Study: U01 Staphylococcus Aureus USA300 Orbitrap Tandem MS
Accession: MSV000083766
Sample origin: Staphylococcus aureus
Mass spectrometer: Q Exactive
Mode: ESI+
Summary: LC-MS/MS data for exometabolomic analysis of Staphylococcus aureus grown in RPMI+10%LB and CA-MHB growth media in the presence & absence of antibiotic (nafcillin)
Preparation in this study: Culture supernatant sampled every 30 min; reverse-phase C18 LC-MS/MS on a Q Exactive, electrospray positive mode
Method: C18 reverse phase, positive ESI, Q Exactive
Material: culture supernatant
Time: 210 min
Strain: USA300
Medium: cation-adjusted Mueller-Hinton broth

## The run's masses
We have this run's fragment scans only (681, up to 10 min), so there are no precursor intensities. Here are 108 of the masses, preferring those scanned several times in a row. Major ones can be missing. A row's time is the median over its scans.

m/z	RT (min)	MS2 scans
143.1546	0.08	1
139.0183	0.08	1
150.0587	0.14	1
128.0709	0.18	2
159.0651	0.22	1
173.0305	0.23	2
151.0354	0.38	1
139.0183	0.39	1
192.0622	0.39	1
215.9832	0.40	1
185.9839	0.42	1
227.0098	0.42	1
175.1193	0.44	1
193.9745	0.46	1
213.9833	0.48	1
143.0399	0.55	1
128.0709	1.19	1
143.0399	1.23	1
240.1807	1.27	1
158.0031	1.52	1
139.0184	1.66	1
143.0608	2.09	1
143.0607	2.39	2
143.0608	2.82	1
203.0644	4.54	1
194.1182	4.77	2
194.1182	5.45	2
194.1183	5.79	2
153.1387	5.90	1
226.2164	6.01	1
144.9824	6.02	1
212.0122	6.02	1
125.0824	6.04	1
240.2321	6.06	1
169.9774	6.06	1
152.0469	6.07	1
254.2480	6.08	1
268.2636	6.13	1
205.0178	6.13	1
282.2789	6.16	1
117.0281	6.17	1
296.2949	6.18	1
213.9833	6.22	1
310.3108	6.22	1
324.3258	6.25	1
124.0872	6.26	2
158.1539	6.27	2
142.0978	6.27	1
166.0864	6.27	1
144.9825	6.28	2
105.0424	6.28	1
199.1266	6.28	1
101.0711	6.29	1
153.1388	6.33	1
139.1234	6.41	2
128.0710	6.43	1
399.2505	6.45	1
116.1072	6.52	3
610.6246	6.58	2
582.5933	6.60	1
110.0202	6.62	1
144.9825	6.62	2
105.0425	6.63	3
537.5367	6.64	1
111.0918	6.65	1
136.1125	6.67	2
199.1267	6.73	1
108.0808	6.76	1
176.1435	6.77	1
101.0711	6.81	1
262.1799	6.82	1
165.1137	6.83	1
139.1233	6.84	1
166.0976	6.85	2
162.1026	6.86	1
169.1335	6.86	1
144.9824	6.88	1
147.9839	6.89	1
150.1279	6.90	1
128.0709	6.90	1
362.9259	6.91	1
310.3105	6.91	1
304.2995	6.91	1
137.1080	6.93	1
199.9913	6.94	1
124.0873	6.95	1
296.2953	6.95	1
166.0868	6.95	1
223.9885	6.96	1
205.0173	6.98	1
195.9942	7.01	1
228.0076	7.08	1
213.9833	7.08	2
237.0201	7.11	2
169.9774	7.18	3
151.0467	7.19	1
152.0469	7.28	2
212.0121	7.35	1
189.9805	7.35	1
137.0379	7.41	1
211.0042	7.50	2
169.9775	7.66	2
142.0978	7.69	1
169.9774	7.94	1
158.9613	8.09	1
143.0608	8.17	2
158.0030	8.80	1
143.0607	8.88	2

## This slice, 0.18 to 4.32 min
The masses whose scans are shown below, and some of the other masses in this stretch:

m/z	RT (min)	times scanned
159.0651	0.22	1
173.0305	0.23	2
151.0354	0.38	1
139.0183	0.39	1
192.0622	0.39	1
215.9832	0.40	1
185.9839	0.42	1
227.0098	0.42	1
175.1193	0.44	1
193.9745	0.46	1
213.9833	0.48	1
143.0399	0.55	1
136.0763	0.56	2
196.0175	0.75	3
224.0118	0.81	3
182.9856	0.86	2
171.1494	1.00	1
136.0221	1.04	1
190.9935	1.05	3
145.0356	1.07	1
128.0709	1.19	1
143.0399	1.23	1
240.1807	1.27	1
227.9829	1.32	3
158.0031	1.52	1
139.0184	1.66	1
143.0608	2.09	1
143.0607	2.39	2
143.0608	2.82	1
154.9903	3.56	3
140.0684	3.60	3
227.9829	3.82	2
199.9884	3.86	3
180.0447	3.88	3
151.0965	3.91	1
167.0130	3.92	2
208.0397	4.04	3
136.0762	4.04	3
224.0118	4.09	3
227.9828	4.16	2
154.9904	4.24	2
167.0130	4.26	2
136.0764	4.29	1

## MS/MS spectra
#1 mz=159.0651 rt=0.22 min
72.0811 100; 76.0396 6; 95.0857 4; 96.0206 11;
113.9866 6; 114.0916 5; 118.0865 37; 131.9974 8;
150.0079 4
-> Best ion formula, uncertain: C7H11O4+. This spectrum alone may not be enough to confirm it. Much of the strong signal is not assigned to this ion.

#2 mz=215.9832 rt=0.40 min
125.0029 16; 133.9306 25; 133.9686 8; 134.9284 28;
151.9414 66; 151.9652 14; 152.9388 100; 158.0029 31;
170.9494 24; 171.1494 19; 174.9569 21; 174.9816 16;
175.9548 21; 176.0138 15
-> Likely inorganic or metal-containing ion.

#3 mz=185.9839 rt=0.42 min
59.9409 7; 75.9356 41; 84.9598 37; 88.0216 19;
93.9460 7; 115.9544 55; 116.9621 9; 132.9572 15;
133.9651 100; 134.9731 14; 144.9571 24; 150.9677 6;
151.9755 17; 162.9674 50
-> Likely inorganic or metal-containing ion.

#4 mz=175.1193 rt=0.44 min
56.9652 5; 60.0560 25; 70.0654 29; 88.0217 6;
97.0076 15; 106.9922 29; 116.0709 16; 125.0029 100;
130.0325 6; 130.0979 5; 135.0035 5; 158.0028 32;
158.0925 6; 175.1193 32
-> Composition C6H15N4O2+; not identified further. This scan alone may not settle the call. Much of the strong signal is not assigned to this ion.

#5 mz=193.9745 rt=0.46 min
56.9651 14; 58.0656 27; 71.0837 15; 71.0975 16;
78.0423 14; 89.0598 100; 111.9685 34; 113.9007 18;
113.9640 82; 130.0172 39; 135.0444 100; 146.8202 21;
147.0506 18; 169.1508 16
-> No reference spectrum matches. Formula: undetermined.

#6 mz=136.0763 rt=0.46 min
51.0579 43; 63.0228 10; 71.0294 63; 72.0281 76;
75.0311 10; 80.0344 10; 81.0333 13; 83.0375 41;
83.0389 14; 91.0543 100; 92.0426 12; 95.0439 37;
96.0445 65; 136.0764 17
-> Composition C8H10NO+; not identified further.

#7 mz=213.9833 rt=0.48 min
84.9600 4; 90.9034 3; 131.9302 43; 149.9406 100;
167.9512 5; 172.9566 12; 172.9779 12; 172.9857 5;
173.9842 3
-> Likely inorganic or metal-containing ion.

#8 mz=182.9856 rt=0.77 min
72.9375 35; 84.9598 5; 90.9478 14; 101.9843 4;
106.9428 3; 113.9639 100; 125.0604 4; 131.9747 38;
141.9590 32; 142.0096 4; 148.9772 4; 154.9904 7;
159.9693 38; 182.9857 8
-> Likely inorganic or metal-containing ion.

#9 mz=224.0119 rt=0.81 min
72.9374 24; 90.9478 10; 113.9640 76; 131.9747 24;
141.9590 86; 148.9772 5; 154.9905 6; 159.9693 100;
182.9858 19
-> Likely inorganic or metal-containing ion.

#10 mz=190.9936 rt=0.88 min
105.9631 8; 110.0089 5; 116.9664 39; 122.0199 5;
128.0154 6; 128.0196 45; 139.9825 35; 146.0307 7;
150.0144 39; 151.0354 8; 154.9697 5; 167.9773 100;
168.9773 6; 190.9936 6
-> Likely inorganic or metal-containing ion.

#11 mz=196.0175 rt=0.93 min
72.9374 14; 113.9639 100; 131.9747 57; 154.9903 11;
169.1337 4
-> Likely inorganic or metal-containing ion.

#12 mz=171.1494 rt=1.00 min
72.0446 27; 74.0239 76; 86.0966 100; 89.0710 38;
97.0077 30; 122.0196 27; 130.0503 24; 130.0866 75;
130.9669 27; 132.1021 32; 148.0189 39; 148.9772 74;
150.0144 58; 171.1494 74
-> Best ion formula, uncertain: C9H19N2O+. This spectrum alone may not be enough to confirm it. Much of the strong signal is not assigned to this ion.

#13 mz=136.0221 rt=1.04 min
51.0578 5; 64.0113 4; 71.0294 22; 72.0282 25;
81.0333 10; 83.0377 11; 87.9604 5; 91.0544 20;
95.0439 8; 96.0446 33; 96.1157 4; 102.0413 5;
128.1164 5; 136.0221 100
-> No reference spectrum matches. Formula: undetermined.

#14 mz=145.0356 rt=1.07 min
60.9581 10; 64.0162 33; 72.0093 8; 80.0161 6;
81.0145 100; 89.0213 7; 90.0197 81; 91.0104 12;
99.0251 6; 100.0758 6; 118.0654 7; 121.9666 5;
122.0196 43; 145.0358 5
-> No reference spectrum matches. Formula: undetermined.

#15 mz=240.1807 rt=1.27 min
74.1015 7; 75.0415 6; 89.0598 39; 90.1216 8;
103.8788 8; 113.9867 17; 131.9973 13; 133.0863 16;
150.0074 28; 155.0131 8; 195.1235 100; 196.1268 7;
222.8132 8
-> Best ion formula, uncertain: C10H26NO5+. This spectrum alone may not be enough to confirm it.
Assigned peaks:
m/z 195.1235 C8H19O5+ (C2H7N lost)
m/z 89.0598 C4H9O2+
Structure candidates for C10H22O5 [M+NH4]+, most likely first:
3,6,9,12-Tetraoxatetradecan-1-ol, CCOCCOCCOCCOCCO 36%
something else 64%

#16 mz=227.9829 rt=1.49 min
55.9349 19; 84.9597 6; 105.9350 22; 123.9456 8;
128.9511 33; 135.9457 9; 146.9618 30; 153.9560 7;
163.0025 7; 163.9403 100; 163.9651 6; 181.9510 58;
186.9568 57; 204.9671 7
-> Likely inorganic or metal-containing ion.

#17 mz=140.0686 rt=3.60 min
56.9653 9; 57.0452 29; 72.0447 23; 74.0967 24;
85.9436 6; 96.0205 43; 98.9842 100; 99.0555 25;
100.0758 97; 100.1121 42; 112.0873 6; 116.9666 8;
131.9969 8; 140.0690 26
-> Best ion formula, uncertain: C5H11NNaO2+. Much of the strong signal is not assigned to this ion.

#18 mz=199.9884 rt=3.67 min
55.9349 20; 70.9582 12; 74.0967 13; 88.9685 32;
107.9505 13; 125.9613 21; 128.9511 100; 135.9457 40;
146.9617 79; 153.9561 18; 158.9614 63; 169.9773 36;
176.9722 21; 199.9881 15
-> Likely inorganic or metal-containing ion.

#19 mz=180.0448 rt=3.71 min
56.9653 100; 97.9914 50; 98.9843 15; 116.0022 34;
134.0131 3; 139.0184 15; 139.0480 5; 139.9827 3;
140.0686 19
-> Reads as calcium adduct ion (CaC6H10N3O+).

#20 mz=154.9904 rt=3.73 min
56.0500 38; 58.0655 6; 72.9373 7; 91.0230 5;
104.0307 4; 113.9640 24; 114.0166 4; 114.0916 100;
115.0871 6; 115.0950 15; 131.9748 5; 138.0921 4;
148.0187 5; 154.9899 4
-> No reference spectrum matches. Formula: undetermined.

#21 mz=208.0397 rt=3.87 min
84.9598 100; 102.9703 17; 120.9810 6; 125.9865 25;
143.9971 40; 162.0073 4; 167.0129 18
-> Reads as calcium adduct ion (CaC7H10N3O2+).

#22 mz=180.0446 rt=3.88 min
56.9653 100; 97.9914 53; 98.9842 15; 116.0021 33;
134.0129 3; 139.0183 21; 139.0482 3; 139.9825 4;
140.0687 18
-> Reads as calcium adduct ion (CaC6H10N3O+).

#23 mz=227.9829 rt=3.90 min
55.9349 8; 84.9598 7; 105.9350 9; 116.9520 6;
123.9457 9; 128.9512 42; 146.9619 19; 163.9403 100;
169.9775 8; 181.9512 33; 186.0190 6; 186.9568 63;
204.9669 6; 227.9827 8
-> Likely inorganic or metal-containing ion.

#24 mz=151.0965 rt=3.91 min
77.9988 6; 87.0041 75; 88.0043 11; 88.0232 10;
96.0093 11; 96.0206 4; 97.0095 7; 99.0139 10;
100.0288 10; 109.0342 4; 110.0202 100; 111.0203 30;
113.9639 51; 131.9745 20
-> Best ion formula, uncertain: C6H15O4+. Much of the strong signal is not assigned to this ion.

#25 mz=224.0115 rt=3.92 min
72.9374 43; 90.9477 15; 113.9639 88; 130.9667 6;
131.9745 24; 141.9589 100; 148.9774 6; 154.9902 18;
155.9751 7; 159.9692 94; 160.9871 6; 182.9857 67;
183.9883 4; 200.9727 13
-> Likely inorganic or metal-containing ion.

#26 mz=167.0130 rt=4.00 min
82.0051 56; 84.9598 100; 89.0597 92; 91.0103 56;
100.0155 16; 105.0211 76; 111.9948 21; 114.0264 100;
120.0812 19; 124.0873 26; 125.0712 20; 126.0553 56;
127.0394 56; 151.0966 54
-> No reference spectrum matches. Formula: undetermined.

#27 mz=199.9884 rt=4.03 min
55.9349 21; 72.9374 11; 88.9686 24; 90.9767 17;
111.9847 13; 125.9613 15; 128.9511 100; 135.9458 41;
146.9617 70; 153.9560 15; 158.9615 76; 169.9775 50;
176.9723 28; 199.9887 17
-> Likely inorganic or metal-containing ion.

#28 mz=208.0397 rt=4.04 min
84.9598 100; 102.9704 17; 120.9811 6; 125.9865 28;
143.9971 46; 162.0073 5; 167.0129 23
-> Reads as calcium adduct ion (CaC7H10N3O2+).

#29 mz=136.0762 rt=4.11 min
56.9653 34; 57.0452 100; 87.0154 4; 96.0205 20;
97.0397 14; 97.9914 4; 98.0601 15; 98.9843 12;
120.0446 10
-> Best ion formula, uncertain: C8H10NO+. This scan alone may not settle the call. Much of the strong signal is not assigned to this ion.

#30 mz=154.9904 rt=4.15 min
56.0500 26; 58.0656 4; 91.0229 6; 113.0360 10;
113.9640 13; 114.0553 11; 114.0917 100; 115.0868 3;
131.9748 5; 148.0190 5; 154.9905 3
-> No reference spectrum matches. Formula: undetermined.

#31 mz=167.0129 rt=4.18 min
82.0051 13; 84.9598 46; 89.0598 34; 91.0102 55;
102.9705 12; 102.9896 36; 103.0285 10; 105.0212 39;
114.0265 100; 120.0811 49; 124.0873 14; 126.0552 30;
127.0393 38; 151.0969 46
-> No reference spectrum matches. Formula: undetermined.

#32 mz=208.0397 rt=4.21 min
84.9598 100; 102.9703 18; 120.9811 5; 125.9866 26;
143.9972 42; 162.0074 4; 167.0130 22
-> Reads as calcium adduct ion (CaC7H10N3O2+).

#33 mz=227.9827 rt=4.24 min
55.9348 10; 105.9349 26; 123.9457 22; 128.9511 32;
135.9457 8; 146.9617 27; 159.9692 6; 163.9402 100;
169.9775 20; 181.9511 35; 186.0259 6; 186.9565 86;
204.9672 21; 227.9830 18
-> Likely inorganic or metal-containing ion.

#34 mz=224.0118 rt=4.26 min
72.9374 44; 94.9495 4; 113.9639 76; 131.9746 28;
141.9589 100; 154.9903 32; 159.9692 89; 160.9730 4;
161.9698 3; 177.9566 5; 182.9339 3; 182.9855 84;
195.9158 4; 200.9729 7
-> Likely inorganic or metal-containing ion.

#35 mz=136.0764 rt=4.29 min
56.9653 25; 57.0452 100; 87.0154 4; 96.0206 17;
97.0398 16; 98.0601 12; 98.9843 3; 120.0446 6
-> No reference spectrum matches. Formula: undetermined.

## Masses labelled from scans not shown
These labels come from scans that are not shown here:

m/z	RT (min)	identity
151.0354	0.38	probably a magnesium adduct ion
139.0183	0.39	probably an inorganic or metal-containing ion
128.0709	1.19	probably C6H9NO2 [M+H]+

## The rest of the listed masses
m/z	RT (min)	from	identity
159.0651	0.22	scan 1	tentatively C7H11O4+ (the spectrum may be mixed)
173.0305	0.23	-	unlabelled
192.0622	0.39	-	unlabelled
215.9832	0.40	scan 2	probably an inorganic or metal-containing ion
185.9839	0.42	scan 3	probably an inorganic or metal-containing ion
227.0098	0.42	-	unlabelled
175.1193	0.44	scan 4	probably C6H15N4O2+ (the spectrum may be mixed)
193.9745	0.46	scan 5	unlabelled
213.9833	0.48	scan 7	probably an inorganic or metal-containing ion
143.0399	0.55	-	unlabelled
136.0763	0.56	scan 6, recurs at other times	probably C8H10NO+ (perhaps background, or a peak's tail)
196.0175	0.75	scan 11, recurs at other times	probably an inorganic or metal-containing ion (perhaps background, or a peak's tail)
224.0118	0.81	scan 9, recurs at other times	probably an inorganic or metal-containing ion (perhaps background, or a peak's tail)
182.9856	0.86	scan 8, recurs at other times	probably an inorganic or metal-containing ion (perhaps background, or a peak's tail)
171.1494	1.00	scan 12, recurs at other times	tentatively C9H19N2O+ (the spectrum may be mixed) (perhaps background, or a peak's tail)
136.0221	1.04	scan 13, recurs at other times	unlabelled (perhaps background, or a peak's tail)
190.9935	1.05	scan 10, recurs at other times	probably an inorganic or metal-containing ion (perhaps background, or a peak's tail)
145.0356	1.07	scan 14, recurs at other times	unlabelled (perhaps background, or a peak's tail)
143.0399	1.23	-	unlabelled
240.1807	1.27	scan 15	tentatively C10H26NO5+
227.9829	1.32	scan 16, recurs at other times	probably an inorganic or metal-containing ion (perhaps background, or a peak's tail)
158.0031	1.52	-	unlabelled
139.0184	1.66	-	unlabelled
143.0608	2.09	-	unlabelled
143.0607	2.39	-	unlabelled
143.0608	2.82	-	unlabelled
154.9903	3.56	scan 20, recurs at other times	unlabelled (perhaps background, or a peak's tail)
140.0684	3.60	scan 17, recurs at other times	tentatively C5H11NNaO2+ (the spectrum may be mixed) (perhaps background, or a peak's tail)
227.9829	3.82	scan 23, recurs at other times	probably an inorganic or metal-containing ion (perhaps background, or a peak's tail)
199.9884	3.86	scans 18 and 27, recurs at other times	probably an inorganic or metal-containing ion (perhaps background, or a peak's tail)
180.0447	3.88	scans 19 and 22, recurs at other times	probably a calcium adduct ion (perhaps background, or a peak's tail)
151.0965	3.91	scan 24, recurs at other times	tentatively C6H15O4+ (the spectrum may be mixed) (perhaps background, or a peak's tail)
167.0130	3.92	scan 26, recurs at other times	unlabelled (perhaps background, or a peak's tail)
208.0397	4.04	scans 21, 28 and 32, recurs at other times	probably a calcium adduct ion (perhaps background, or a peak's tail)
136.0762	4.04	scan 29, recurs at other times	tentatively C8H10NO+ (the spectrum may be mixed) (perhaps background, or a peak's tail)
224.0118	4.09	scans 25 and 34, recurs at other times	probably an inorganic or metal-containing ion (perhaps background, or a peak's tail)
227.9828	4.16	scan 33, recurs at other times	probably an inorganic or metal-containing ion (perhaps background, or a peak's tail)
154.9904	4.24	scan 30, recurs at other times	unlabelled (perhaps background, or a peak's tail)
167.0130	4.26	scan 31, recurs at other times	unlabelled (perhaps background, or a peak's tail)
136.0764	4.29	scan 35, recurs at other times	unlabelled (perhaps background, or a peak's tail)